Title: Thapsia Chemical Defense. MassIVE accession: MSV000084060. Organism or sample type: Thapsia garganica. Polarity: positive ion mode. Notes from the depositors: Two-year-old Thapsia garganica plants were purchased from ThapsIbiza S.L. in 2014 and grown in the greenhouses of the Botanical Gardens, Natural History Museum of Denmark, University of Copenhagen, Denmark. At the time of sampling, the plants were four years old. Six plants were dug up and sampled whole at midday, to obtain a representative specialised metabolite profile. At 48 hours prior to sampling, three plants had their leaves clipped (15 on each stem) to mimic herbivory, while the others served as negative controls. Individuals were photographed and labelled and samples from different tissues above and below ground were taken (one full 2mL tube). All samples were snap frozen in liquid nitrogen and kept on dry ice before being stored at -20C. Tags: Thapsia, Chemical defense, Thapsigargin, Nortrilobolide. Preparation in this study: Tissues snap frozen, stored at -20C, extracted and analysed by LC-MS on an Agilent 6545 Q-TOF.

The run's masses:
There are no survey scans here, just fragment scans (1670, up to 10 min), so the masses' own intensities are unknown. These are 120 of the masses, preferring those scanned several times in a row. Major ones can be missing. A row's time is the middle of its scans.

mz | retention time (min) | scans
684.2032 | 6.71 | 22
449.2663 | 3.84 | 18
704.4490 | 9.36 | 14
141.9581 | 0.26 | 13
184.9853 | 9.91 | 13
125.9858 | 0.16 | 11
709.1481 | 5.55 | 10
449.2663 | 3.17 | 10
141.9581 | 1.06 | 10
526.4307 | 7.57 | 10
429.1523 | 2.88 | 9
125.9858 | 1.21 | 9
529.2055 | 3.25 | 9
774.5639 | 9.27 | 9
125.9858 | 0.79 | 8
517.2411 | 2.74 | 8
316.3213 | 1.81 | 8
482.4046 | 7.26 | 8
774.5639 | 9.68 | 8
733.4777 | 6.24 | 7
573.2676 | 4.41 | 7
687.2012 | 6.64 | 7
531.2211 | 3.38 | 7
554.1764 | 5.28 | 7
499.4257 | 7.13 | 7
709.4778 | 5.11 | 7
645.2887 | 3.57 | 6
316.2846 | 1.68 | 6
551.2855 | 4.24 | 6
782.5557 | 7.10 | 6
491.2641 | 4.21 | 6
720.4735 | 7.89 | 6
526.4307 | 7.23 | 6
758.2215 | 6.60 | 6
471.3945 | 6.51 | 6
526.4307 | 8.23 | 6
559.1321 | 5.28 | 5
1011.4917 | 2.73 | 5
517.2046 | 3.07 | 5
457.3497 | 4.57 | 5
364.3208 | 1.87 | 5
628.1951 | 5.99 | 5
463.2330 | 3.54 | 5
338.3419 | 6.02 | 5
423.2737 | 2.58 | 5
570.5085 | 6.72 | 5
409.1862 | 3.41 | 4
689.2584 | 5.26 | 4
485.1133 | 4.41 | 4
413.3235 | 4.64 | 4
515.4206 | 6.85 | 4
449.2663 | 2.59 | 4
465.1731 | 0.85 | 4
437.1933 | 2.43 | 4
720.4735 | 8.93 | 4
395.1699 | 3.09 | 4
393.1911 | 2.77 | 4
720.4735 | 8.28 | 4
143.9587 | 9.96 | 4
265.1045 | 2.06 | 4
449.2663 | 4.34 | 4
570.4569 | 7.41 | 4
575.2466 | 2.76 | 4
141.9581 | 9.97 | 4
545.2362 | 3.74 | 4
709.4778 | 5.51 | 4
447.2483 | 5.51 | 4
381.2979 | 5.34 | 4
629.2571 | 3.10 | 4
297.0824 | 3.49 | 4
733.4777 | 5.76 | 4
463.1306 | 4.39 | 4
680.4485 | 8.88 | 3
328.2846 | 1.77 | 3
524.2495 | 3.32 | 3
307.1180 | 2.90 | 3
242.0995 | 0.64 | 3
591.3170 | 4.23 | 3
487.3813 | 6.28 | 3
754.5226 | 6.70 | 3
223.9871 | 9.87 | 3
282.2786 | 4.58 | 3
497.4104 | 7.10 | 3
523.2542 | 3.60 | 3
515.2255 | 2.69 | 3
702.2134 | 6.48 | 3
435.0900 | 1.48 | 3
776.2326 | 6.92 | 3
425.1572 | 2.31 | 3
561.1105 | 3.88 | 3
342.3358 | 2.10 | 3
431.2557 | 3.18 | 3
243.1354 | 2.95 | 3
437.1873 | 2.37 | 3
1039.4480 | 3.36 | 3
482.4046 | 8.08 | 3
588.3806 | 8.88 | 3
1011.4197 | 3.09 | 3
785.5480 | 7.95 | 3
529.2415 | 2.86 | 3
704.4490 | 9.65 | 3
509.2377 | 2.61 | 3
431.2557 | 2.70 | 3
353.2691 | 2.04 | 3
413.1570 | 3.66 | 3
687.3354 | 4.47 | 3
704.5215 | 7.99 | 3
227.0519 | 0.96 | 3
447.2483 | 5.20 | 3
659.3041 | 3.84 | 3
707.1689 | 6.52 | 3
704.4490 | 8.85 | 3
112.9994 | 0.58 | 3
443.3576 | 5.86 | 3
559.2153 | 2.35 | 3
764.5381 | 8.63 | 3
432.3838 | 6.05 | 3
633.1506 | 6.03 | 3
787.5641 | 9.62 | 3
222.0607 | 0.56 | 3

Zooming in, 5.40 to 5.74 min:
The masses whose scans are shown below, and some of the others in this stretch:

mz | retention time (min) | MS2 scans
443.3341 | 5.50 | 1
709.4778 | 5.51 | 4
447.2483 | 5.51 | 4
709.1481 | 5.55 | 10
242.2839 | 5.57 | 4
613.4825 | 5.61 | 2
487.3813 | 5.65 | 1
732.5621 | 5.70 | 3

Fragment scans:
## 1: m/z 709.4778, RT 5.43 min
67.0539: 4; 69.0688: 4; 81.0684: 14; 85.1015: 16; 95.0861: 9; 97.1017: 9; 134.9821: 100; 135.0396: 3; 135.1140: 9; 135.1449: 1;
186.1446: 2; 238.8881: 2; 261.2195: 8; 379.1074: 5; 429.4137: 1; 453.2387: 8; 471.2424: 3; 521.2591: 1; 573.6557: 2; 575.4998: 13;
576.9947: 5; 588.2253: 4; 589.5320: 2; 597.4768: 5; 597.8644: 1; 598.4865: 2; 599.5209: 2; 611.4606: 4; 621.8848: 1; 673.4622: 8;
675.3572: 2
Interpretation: Likely formula C38H71O8P ([M+Na]+, ion C38H71NaO8P+). Estimated probability 0.90.
Fragment ions: 69.0688: C5H9+; 85.1015: C6H13+; 95.0861: C7H11+; 97.1017: C7H13+; 134.9821: CH5NaO4P+; 453.2387: C22H39NaO6P+

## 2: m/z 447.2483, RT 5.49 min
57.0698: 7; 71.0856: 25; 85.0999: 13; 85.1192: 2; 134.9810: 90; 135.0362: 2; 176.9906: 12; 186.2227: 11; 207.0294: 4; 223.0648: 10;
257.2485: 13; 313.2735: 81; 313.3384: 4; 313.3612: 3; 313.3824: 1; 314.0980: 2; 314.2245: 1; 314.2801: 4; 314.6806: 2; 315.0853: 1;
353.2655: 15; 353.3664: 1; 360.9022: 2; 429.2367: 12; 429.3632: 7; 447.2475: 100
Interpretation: Tentatively CCCCCCCCCCCCCCCC(=O)OCC(O)COP(=O)(O)OC or a related isomer (C20H41O7P, [M+Na]+). Estimated probability 0.52.
Fragment ions: 57.0698: C4H9+; 71.0856: C5H11+; 85.0999: C6H13+; 134.9810: CH5NaO4P+; 176.9906: C3H7NaO5P+; 257.2485: C16H33O2+ loss of C4H8NaO5P; 313.2735: C19H37O3+ loss of CH4NaO4P; 353.2655: C19H38NaO4+ loss of CH3O3P; 429.2367: C20H39NaO6P+ loss of H2O; 447.2475: C20H41NaO7P+ (precursor)
Structure candidates for C20H41O7P [M+Na]+, most likely first: CCCCCCCCCCCCCCCC(=O)OCC(O)COP(=O)(O)OC 33%; CCCCCCCCCCCCCCCC(=O)OC(CO)COP(=O)(O)OC (in silico) 5%; not listed 62%

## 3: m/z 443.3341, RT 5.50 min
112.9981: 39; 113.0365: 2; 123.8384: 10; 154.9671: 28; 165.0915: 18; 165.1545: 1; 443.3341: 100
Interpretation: Ion formula probably C23H48NaO6+. A better scan would help confirm this.

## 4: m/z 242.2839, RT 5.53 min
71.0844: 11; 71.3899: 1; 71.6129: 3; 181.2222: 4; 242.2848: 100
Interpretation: Ion formula C16H36N+; adduct and structure open. A better scan would help confirm this. Estimated probability 0.98.
Fragment ions: 71.0844: C5H11+ loss of C11H25N; 242.2848: C16H36N+ (precursor)

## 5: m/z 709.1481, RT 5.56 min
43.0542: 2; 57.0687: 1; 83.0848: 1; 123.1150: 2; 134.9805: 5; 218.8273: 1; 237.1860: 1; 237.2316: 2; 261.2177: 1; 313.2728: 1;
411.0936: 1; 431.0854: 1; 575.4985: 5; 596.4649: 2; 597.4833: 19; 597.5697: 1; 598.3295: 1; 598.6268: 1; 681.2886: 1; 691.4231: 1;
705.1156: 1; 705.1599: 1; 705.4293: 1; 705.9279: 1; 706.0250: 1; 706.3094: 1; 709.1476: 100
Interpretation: Low-mass fragments fit 83.0848 C6H11+, 57.0687 C4H9+, 43.0542 C3H7+.

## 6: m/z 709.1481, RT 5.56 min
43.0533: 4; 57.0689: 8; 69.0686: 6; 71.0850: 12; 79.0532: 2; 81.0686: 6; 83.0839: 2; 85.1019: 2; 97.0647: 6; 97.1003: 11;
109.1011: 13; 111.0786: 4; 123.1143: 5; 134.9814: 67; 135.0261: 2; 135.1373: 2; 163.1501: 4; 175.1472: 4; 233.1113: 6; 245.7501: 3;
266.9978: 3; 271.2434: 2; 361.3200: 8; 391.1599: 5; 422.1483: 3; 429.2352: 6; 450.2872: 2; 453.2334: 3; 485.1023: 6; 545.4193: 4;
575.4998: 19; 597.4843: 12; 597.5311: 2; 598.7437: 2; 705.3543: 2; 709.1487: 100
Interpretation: Low-mass fragments fit 109.1011 C8H13+, 97.1003 C7H13+, 71.0850 C5H11+, 69.0686 C5H9+, 57.0689 C4H9+, 43.0533 C3H7+.

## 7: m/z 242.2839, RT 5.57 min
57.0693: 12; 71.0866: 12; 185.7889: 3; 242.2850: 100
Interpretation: Ion formula C16H36N+; adduct and structure open. A better scan would help confirm this.

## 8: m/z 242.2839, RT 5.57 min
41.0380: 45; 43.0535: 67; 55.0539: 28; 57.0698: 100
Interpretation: Ion formula C16H36N+; adduct and structure open. Estimated probability 1.00. Likely class: Organonitrogen compounds.
Fragment ions: 41.0380: C3H5+; 43.0535: C3H7+ loss of C13H29N; 55.0539: C4H7+; 57.0698: C4H9+ loss of C12H27N

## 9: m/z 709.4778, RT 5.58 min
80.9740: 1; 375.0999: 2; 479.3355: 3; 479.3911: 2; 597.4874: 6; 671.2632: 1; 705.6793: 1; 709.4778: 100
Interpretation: Ion formula probably C38H71NaO8P+.

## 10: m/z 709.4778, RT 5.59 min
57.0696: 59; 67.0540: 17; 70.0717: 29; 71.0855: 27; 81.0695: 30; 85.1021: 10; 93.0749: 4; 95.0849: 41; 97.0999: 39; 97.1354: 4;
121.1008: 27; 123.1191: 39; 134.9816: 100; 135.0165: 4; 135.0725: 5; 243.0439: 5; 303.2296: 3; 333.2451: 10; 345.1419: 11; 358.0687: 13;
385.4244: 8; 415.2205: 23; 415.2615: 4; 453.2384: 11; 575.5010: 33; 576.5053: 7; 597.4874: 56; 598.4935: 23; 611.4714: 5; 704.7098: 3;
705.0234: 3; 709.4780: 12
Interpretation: A weak lead: PA 35:2, C38H71O8P, [M+Na]+. Estimated probability 0.58.
Fragment ions: 57.0696: C4H9+; 67.0540: C5H7+; 71.0855: C5H11+; 81.0695: C6H9+; 85.1021: C6H13+; 95.0849: C7H11+; 97.0999: C7H13+; 121.1008: C9H13+; 134.9816: CH5NaO4P+; 453.2384: C22H39NaO6P+; 611.4714: C34H69NaO5P+ loss of C4H2O3; 709.4780: C38H71NaO8P+ (precursor)

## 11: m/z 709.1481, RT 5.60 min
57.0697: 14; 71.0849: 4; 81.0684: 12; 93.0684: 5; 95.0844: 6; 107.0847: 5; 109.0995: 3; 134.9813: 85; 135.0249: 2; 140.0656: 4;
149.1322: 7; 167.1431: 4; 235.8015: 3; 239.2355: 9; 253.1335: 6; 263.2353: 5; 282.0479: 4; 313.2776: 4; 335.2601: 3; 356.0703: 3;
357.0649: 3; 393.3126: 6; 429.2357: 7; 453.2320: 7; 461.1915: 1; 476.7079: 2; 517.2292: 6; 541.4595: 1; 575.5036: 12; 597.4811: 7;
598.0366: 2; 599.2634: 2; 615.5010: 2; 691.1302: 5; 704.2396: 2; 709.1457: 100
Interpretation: Low-mass fragments fit 149.1322 C11H17+, 107.0847 C8H11+, 71.0849 C5H11+, 57.0697 C4H9+.

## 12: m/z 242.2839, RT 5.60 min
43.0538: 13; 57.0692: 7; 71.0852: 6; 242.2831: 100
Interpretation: Ion formula C16H36N+; adduct and structure open. Estimated probability 1.00.
Fragment ions: 43.0538: C3H7+ loss of C13H29N; 57.0692: C4H9+ loss of C12H27N; 71.0852: C5H11+ loss of C11H25N; 242.2831: C16H36N+ (precursor)

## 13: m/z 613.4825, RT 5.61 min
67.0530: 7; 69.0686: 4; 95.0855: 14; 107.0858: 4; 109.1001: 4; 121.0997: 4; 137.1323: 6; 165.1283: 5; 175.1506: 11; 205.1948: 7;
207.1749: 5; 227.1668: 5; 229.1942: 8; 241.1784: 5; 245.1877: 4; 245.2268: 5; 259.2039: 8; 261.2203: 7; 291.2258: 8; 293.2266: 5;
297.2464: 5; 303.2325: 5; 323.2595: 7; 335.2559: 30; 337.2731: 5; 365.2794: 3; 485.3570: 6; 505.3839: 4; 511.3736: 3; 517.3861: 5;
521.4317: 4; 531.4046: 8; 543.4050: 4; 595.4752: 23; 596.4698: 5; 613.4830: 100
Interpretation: Likely formula C39H64O5 ([M+H]+, ion C39H65O5+). Estimated probability 0.79.
Fragment ions: 67.0530: C5H7+; 69.0686: C5H9+; 95.0855: C7H11+; 107.0858: C8H11+; 109.1001: C8H13+; 121.0997: C9H13+; 137.1323: C10H17+; 205.1948: C15H25+; 207.1749: C14H23O+; 229.1942: C17H25+; 241.1784: C14H25O3+; 245.1877: C17H25O+; 245.2268: C18H29+; 259.2039: C18H27O+; 261.2203: C18H29O+; 293.2266: C22H29+; 303.2325: C20H31O2+; 323.2595: C20H35O3+; 335.2559: C21H35O3+; 337.2731: C21H37O3+; 505.3839: C31H53O5+ loss of C8H12; 511.3736: C33H51O4+ loss of C6H14O; 517.3861: C32H53O5+ loss of C7H12; 521.4317: C36H57O2+ loss of C3H8O3; 531.4046: C33H55O5+ loss of C6H10; 543.4050: C34H55O5+ loss of C5H10; 613.4830: C39H65O5+ (precursor)

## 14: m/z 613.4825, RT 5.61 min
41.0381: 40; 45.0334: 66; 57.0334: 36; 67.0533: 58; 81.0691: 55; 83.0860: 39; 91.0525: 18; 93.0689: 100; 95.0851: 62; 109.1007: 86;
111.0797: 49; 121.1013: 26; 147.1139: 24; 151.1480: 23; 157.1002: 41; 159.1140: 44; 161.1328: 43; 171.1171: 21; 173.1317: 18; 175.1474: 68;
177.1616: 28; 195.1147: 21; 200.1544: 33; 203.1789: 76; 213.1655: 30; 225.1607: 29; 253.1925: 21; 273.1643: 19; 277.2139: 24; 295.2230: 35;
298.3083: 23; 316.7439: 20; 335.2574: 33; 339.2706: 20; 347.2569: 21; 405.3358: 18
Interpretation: Ion formula probably C39H65O5+. Estimated probability 0.84.
Fragment ions: 41.0381: C3H5+; 45.0334: C2H5O+; 57.0334: C3H5O+; 67.0533: C5H7+; 81.0691: C6H9+; 83.0860: C6H11+; 93.0689: C7H9+; 95.0851: C7H11+; 109.1007: C8H13+; 111.0797: C7H11O+; 121.1013: C9H13+; 151.1480: C11H19+; 157.1002: C12H13+; 161.1328: C12H17+; 171.1171: C13H15+; 173.1317: C13H17+; 175.1474: C13H19+; 200.1544: C15H20+•; 203.1789: C15H23+; 253.1925: C19H25+; 273.1643: C21H21+; 277.2139: C18H29O2+; 335.2574: C21H35O3+; 347.2569: C22H35O3+; 405.3358: C26H45O3+

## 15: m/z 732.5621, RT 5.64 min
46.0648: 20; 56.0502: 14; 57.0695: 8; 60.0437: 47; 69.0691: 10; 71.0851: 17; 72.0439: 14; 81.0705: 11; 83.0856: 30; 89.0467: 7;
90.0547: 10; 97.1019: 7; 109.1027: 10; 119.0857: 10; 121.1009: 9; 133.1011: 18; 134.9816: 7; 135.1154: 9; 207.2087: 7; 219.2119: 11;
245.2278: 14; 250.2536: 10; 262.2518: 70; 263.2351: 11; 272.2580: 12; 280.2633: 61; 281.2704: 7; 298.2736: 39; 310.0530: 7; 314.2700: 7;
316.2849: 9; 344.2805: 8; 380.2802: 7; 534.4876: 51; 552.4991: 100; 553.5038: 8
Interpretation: Likely formula C40H77NO10 ([M+H]+, ion C40H78NO10+). Estimated probability 0.95.
Fragment ions: 46.0648: C2H8N+; 56.0502: C3H6N+; 57.0695: C4H9+; 60.0437: C2H6NO+; 69.0691: C5H9+; 71.0851: C5H11+; 72.0439: C3H6NO+; 81.0705: C6H9+; 83.0856: C6H11+; 90.0547: C3H8NO2+; 97.1019: C7H13+; 119.0857: C9H11+; 121.1009: C9H13+; 133.1011: C10H13+; 135.1154: C10H15+; 207.2087: C15H27+; 250.2536: C17H32N+; 262.2518: C18H32N+; 263.2351: C18H31O+; 272.2580: C16H34NO2+; 280.2633: C18H34NO+; 298.2736: C18H36NO2+; 314.2700: C18H36NO3+; 316.2849: C18H38NO3+; 344.2805: C19H38NO4+; 380.2802: C22H38NO4+; 534.4876: C34H64NO3+ loss of C6H14O7; 552.4991: C34H66NO4+ loss of C6H12O6

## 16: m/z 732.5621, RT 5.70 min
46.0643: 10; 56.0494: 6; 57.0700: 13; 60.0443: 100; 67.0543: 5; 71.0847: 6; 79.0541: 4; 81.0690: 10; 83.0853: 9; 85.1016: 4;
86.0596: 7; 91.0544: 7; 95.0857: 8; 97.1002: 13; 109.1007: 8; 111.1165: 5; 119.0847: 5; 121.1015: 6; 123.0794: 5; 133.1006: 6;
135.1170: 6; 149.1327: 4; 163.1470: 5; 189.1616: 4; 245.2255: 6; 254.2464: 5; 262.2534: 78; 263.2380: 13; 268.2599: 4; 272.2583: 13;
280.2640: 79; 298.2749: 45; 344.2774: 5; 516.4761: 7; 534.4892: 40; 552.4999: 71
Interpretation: Likely formula C40H77NO10 ([M+H]+, ion C40H78NO10+). Estimated probability 0.96. Likely class: Sphingolipids.
Fragment ions: 46.0643: C2H8N+; 56.0494: C3H6N+; 57.0700: C4H9+; 60.0443: C2H6NO+; 67.0543: C5H7+; 71.0847: C5H11+; 79.0541: C6H7+; 81.0690: C6H9+; 83.0853: C6H11+; 85.1016: C6H13+; 86.0596: C4H8NO+; 91.0544: C7H7+; 95.0857: C7H11+; 97.1002: C7H13+; 109.1007: C8H13+; 111.1165: C8H15+; 119.0847: C9H11+; 121.1015: C9H13+; 123.0794: C8H11O+; 133.1006: C10H13+; 135.1170: C10H15+; 149.1327: C11H17+; 163.1470: C12H19+; 245.2255: C18H29+; 254.2464: C16H32NO+; 262.2534: C18H32N+; 263.2380: C18H31O+; 272.2583: C16H34NO2+; 280.2640: C18H34NO+; 298.2749: C18H36NO2+; 344.2774: C19H38NO4+; 534.4892: C34H64NO3+ loss of C6H14O7; 552.4999: C34H66NO4+ loss of C6H12O6

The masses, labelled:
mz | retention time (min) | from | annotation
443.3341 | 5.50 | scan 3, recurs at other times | tentatively C23H48NaO6+ (perhaps background, or a peak's tail)
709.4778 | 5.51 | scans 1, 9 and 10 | tentatively PA 35:2, C38H71O8P [M+Na]+
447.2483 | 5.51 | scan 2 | tentatively CCCCCCCCCCCCCCCC(=O)OCC(O)COP(=O)(O)OC or an isomer, C20H41O7P [M+Na]+
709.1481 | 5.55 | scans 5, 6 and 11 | unknown
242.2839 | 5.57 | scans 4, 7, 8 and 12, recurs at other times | probably C16H36N+ (perhaps background, or a peak's tail)
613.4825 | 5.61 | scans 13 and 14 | probably C39H64O5 [M+H]+
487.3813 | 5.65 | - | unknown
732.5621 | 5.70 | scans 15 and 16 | probably C40H77NO10 [M+H]+